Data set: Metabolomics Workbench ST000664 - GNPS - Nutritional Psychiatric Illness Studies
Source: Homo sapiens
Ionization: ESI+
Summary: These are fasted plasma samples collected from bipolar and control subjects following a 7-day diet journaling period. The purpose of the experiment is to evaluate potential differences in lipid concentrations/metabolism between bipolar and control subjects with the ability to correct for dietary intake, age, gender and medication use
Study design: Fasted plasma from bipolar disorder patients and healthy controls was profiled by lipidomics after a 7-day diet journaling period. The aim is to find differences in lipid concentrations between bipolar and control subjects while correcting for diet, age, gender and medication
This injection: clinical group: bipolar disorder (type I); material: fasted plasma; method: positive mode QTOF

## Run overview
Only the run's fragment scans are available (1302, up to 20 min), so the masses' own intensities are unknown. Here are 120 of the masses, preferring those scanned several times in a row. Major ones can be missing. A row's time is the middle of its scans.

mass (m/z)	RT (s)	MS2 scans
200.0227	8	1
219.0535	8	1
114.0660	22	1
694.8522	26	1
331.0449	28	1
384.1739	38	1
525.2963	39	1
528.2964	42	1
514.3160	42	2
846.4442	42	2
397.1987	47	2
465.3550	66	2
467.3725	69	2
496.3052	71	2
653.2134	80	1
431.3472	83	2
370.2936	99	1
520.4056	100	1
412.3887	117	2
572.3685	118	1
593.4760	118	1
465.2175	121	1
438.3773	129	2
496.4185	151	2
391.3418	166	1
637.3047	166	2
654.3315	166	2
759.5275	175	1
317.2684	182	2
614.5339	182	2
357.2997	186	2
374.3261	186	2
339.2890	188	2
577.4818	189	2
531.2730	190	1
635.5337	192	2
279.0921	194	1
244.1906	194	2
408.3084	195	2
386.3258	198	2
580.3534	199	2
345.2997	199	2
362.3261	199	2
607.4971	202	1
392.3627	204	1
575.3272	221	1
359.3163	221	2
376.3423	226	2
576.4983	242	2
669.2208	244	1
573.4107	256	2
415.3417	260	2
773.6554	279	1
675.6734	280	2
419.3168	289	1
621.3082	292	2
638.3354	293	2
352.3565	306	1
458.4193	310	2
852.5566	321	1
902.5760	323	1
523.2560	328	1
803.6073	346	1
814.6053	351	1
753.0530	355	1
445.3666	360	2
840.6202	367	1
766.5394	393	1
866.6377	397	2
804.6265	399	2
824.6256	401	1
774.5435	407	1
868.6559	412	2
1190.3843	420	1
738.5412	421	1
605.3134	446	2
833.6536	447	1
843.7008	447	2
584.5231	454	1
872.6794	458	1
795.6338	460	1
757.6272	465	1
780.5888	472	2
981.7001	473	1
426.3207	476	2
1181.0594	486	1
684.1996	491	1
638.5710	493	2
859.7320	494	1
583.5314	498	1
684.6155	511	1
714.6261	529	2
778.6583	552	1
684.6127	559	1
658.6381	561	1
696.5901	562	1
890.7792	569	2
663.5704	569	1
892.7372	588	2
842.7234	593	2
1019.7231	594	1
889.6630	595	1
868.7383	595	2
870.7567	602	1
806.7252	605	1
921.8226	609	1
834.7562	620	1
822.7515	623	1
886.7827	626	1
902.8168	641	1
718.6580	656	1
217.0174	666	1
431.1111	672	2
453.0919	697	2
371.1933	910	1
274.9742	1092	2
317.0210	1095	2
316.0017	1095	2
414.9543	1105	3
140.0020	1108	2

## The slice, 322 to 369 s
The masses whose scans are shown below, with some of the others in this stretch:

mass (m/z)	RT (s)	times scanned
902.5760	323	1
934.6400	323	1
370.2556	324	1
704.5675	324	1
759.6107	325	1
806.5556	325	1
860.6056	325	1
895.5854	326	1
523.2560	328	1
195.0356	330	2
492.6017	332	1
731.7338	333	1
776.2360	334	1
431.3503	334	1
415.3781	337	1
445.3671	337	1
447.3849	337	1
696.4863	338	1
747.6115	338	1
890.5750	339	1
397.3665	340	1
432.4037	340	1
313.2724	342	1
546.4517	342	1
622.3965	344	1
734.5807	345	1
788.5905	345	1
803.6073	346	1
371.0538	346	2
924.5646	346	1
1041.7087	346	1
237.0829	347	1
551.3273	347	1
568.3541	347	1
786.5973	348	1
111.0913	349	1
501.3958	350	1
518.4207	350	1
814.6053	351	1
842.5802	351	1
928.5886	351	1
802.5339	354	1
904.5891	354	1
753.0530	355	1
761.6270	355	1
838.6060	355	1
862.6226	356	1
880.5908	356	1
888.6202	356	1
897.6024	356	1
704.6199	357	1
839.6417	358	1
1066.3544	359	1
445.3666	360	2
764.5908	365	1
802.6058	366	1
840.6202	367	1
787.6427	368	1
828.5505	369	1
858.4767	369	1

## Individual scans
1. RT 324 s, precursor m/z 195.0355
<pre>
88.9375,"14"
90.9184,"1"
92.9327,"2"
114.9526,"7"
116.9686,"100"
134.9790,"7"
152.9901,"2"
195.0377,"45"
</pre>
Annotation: Likely inorganic or metal-containing ion. Confidence 0.80.

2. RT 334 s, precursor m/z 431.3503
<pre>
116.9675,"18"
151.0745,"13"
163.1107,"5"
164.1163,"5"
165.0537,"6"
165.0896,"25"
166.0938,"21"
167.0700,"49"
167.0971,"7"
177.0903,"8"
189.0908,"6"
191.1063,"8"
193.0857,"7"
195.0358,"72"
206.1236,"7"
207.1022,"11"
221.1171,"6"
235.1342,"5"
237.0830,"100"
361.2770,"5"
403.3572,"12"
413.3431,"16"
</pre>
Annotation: Neutral losses: H2O to 413.3431, CO to 403.3572.

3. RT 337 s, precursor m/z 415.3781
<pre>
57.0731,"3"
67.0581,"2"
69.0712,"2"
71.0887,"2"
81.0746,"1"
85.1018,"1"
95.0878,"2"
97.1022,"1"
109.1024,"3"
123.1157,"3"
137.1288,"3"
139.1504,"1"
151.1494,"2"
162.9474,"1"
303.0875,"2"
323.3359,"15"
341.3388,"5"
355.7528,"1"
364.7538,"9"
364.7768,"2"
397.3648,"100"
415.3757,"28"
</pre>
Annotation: Tentatively the lipid MG 22:0 (C25H50O4, [M+H]+). Confidence 0.63.
Fragment ions:
397.3648: C25H49O3+ (H2O lost)
415.3757: C25H51O4+ precursor

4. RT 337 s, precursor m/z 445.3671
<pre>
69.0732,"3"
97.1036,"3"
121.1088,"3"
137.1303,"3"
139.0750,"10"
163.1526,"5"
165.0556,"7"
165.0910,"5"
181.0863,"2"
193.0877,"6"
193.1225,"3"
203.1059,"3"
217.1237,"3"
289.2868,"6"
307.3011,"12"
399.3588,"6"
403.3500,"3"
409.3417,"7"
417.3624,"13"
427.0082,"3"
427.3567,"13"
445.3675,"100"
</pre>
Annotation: Best ion formula, uncertain: C29H49O3+.

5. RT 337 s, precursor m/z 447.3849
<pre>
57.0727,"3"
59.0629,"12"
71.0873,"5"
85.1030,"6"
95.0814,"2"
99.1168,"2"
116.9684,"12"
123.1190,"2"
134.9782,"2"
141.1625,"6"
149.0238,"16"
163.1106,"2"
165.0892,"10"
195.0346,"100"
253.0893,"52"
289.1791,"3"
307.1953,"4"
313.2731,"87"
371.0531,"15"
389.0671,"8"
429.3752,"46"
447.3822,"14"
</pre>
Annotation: Best ion formula, uncertain: C29H51O3+.

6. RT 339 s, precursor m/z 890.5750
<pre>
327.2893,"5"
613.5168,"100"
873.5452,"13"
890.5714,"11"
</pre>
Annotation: Likely formula C46H81O13P ([M+NH4]+, ion C46H85NO13P+). Confidence 0.99. Class: Glycerophospholipids.
Fragment ions:
327.2893: C20H39O3+
613.5168: C40H69O4+
873.5452: C46H82O13P+ (NH3 lost)
890.5714: C46H85NO13P+ precursor

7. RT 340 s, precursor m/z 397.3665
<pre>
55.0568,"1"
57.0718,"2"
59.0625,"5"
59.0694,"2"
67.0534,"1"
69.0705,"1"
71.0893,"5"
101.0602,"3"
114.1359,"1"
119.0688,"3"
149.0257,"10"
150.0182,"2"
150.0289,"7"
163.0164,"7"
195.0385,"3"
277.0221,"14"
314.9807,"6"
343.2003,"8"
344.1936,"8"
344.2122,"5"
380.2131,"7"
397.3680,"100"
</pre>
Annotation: Composition C25H49O3+; not identified further. This ion alone may not settle the call.

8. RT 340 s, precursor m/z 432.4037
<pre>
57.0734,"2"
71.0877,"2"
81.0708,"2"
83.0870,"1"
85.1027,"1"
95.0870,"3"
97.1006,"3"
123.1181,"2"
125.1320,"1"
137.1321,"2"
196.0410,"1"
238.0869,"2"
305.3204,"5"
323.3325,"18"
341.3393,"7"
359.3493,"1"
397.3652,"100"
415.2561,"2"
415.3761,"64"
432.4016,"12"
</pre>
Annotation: Appears at about the same time as scan 3, and together they fit one molecule, C25H50O4, as [M+H]+ there and [M+NH4]+ here. Tentatively the lipid MG 22:0 (C25H50O4, [M+NH4]+). Confidence 0.66.
Fragment ions:
305.3204: C22H41+
323.3325: C22H43O+
341.3393: C22H45O2+ (C3H9NO2 lost)
397.3652: C25H49O3+ (H2O + NH3 lost)
415.3761: C25H51O4+ (NH3 lost)
432.4016: C25H54NO4+ precursor

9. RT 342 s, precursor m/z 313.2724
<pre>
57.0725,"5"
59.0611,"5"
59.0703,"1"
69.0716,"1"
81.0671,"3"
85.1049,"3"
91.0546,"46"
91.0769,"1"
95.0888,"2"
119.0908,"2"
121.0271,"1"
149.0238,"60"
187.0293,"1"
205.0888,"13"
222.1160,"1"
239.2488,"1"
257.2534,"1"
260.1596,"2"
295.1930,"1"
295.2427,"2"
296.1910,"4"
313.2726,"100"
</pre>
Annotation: Fragments with one fitting formula: 91.0546 C7H7+, 59.0611 C2H7N2+.

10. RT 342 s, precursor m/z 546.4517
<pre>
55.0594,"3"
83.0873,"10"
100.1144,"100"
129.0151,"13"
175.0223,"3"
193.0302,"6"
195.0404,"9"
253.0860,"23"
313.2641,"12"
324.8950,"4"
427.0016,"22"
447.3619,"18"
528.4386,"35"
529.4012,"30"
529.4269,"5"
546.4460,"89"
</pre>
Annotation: Best ion formula, uncertain: C34H60NO4+.

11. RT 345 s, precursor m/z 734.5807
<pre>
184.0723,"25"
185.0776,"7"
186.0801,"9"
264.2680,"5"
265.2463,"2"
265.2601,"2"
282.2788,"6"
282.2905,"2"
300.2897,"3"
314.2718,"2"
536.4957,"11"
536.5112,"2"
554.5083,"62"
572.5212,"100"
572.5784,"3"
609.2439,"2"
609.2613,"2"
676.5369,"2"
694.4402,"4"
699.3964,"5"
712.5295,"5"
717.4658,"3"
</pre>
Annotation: Likely formula C40H79NO10 ([M+H]+, ion C40H80NO10+). A better scan would help confirm this. Confidence 0.81.
Fragment ions:
264.2680: C18H34N+
282.2788: C18H36NO+
572.5212: C34H70NO5+

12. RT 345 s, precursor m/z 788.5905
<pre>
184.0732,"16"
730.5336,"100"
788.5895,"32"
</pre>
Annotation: Best ion formula, uncertain: C42H83N3O8P+. Confidence 0.58.
Fragment ions:
730.5336: C40H77NO8P+ (C2H6N2 lost)
788.5895: C42H83N3O8P+ precursor
Chance of each structure for C42H82N3O8P [M+H]+:
CCCCCCCCCCCCCCCC(=O)OCC(COP(=O)([O-])OCC[N+](C)(C)C)OC(=O)CCCCCCCCCCCCC1(CCCC)N=N1 14%
CCCCCCCCCCCCCCCCCC(=O)OCC(COP(=O)([O-])OCC[N+](C)(C)C)OC(=O)CCCCCCCCCCC1(CCCC)N=N1 5%
CCCCCCCCCCCCCCCCCC(=O)OCC(COP(=O)([O-])OCC[N+](C)(C)C)OC(=O)CCCCC1(CCCCCCCCCC)N=N1 3%
not listed 78%

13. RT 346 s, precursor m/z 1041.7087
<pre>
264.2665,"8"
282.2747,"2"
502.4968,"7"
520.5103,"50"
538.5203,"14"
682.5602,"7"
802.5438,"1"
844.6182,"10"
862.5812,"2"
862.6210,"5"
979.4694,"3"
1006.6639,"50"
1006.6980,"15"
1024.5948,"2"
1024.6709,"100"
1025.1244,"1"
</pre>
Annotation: Likely formula C52H97NO18 ([M+NH4]+, ion C52H101N2O18+). Confidence 0.98. Class: Sphingolipids.
Fragment ions:
502.4968: C34H64NO+
682.5602: C40H76NO7+
844.6182: C46H86NO12+
862.6210: C46H88NO13+
1006.6639: C52H96NO17+ (H2O + NH3 lost)
1024.6709: C52H98NO18+ (NH3 lost)

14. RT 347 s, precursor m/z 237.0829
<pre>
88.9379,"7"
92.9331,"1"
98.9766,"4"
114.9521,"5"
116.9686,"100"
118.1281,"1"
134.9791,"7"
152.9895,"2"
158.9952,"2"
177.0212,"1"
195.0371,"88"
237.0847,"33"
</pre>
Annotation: Likely inorganic or metal-containing ion. Confidence 0.93.

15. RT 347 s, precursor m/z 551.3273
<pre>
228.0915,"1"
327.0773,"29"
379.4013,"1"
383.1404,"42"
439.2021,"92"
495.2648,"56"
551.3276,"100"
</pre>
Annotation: [M+H]+ of C34H47O4P; best candidate, uncertain: bis(2,4-ditert-butylphenyl) phenyl phosphate, CC(C)(C)c1ccc(OP(=O)(Oc2ccccc2)Oc2ccc(C(C)(C)C)cc2C(C)(C)C)c(C(C)(C)C)c1. Confidence 0.55. Class: Organic phosphoric acids and derivatives.
Fragment ions:
327.0773: C18H16O4P+
383.1404: C22H24O4P+
439.2021: C26H32O4P+
495.2648: C30H40O4P+ (C4H8 lost)
551.3276: C34H48O4P+ precursor
Chance of each structure for C34H47O4P [M+H]+:
bis(2,4-ditert-butylphenyl) phenyl phosphate, CC(C)(C)c1ccc(OP(=O)(Oc2ccccc2)Oc2ccc(C(C)(C)C)cc2C(C)(C)C)c(C(C)(C)C)c1 55%
not listed 45%

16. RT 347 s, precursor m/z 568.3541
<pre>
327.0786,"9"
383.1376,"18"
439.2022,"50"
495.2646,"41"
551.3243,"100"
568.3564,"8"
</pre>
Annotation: Appears at about the same time as scan 15, and the two masses fit one molecule, C34H47O4P, as [M+H]+ there and [M+NH4]+ here. So this ion is probably C34H51NO4P+.

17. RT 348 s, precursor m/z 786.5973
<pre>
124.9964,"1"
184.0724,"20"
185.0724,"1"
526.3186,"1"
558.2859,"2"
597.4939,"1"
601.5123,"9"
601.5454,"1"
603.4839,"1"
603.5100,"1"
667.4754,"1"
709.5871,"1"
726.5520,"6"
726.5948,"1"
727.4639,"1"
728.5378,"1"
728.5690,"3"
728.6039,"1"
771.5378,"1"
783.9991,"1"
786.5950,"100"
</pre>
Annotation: Level 3: PC 36:2 | C44H84NO8P | [M+H]+. Only the total of carbons and double bonds is known.
Fragment ions:
184.0724: C5H15NO4P+
786.5950: C44H85NO8P+ precursor

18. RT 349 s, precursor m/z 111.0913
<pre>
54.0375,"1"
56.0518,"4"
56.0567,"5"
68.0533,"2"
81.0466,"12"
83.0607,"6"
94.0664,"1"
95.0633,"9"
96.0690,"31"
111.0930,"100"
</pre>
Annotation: Composition C6H11N2+; not identified further. Confidence 1.00. Class: Azoles.
Fragment ions:
83.0607: C4H7N2+ (C2H4 lost)
94.0664: C6H8N+ (NH3 lost)
111.0930: C6H11N2+ precursor

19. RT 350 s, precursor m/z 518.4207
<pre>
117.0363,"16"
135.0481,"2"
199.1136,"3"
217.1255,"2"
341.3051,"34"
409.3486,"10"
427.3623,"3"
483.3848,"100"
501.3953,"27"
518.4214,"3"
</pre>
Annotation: Neutral losses: NH3 to 501.3953, H2O + NH3 to 483.3848. Tentative formulas, best first: C29H60NO4S+ 0.30.

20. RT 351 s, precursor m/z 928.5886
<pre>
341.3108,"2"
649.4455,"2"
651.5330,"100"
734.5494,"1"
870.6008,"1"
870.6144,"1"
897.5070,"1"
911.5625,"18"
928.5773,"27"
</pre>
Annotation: phosphatidylinositol; PI 40:6; C49H83O13P; [M+NH4]+. Sum composition; the individual chains are not resolved.
Fragment ions:
911.5625: C49H84O13P+ (NH3 lost)

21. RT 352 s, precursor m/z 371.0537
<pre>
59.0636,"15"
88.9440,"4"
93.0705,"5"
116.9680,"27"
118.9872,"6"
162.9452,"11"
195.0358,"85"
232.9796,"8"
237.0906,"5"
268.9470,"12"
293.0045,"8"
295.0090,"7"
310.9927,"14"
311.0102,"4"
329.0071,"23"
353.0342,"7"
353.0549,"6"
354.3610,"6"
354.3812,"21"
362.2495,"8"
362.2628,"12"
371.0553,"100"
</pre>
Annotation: Likely metal adduct ion. A better scan would help confirm this. Confidence 0.73.

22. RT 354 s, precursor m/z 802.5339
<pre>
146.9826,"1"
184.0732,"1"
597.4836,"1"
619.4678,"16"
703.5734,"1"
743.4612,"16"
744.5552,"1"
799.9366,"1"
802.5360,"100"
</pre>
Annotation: Likely the lipid PC 36:5 (C44H78NO8P, [M+Na]+). Confidence 0.86.
Fragment ions:
146.9826: C2H5NaO4P+
743.4612: C41H69NaO8P+ (C3H9N lost)
802.5360: C44H78NNaO8P+ precursor

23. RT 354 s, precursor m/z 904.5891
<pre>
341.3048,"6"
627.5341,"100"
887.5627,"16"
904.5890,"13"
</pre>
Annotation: Likely formula C47H83O13P ([M+NH4]+, ion C47H87NO13P+). Confidence 0.99. Class: Glycerophospholipids.
Fragment ions:
341.3048: C21H41O3+
627.5341: C41H71O4+
887.5627: C47H84O13P+ (NH3 lost)
904.5890: C47H87NO13P+ precursor

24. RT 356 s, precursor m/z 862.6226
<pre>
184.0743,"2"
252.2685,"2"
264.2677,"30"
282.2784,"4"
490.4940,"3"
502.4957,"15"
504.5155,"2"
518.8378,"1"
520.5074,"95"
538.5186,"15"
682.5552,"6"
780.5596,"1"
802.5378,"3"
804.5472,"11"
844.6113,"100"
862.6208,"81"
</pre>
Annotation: Tentatively the lipid Hex2Cer 34:1;O2 (C46H87NO13, [M+H]+). Confidence 0.67.
Fragment ions:
264.2677: C18H34N+
502.4957: C34H64NO+
520.5074: C34H66NO2+
538.5186: C34H68NO3+
804.5472: C42H78NO13+ (C4H10 lost)
844.6113: C46H86NO12+ (H2O lost)
862.6208: C46H88NO13+ precursor

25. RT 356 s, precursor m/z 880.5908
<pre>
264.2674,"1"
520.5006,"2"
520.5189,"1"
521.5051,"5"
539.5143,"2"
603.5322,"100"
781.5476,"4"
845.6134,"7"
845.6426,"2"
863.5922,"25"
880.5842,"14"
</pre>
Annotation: Best ion formula, uncertain: C45H87NO13P+. Confidence 0.86.

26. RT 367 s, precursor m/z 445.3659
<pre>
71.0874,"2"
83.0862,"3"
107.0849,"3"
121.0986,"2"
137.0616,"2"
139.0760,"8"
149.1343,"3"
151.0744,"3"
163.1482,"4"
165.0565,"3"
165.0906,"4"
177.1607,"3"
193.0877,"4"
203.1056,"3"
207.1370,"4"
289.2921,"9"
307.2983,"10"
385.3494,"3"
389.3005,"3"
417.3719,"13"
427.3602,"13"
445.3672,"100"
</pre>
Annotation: Composition C29H49O3+; not identified further. Confidence 0.98.
Fragment ions:
83.0862: C6H11+
107.0849: C8H11+
139.0760: C8H11O2+
151.0744: C9H11O2+
163.1482: C12H19+
165.0906: C10H13O2+
193.0877: C11H13O3+
203.1056: C13H15O2+
207.1370: C13H19O2+
307.2983: C21H39O+
385.3494: C27H45O+ (C2H4O2 lost)
417.3719: C28H49O2+ (CO lost)
427.3602: C29H47O2+ (H2O lost)
445.3672: C29H49O3+ precursor

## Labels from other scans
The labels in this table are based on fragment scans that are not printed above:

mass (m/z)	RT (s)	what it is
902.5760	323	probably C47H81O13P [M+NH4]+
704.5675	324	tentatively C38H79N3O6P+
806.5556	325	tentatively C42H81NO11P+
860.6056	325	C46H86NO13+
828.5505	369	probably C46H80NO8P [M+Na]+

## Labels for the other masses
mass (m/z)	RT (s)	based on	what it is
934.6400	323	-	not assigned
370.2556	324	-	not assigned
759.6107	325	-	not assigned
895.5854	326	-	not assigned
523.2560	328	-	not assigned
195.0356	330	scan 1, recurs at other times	probably an inorganic or metal-containing ion (perhaps background, or a peak's tail)
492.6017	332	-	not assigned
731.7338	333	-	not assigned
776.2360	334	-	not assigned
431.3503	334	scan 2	not assigned
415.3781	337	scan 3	tentatively MG 22:0, C25H50O4 [M+H]+
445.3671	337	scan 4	tentatively C29H49O3+
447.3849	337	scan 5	tentatively C29H51O3+
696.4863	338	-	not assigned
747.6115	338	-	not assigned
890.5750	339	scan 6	probably C46H81O13P [M+NH4]+
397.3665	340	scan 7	probably C25H49O3+
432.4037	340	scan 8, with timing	probably [M+NH4]+ of the molecule that gives 415.3781 (tentatively MG 22:0)
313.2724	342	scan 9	not assigned
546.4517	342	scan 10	tentatively C34H60NO4+
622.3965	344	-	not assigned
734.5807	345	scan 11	probably C40H79NO10 [M+H]+
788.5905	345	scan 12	tentatively C42H83N3O8P+
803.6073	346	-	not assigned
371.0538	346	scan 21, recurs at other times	probably a metal adduct ion (perhaps background, or a peak's tail)
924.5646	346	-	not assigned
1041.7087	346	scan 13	probably C52H97NO18 [M+NH4]+
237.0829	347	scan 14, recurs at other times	probably an inorganic or metal-containing ion (perhaps background, or a peak's tail)
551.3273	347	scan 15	tentatively bis(2,4-ditert-butylphenyl) phenyl phosphate, C34H47O4P [M+H]+, usually a lab contaminant
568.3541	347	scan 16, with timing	probably [M+NH4]+ of the molecule that gives 551.3273 (tentatively bis(2,4-ditert-butylphenyl) phenyl phosphate), usually a lab contaminant
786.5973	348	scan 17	PC 36:2, C44H84NO8P [M+H]+
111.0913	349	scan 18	C6H11N2+
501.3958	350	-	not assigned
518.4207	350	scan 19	not assigned
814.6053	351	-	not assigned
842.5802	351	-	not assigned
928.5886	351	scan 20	PI 40:6, C49H83O13P [M+NH4]+
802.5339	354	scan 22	likely PC 36:5, C44H78NO8P [M+Na]+
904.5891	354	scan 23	probably C47H83O13P [M+NH4]+
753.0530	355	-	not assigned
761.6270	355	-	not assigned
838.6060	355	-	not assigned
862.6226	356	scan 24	tentatively Hex2Cer 34:1;O2, C46H87NO13 [M+H]+
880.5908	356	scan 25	tentatively C45H87NO13P+
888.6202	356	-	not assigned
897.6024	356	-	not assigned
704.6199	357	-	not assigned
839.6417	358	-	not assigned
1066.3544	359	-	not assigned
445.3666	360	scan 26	C29H49O3+
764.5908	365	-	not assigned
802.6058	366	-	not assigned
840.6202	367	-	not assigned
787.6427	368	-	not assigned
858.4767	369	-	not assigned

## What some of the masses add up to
- At 337 s, 2 masses probably come from one molecule, tentatively MG 22:0 (C25H50O4): 415.3781 [M+H]+ and 432.4037 [M+NH4]+.
- At 347 s, 2 masses probably come from one molecule, tentatively bis(2,4-ditert-butylphenyl) phenyl phosphate (C34H47O4P), usually a lab contaminant: 551.3273 [M+H]+ and 568.3541 [M+NH4]+.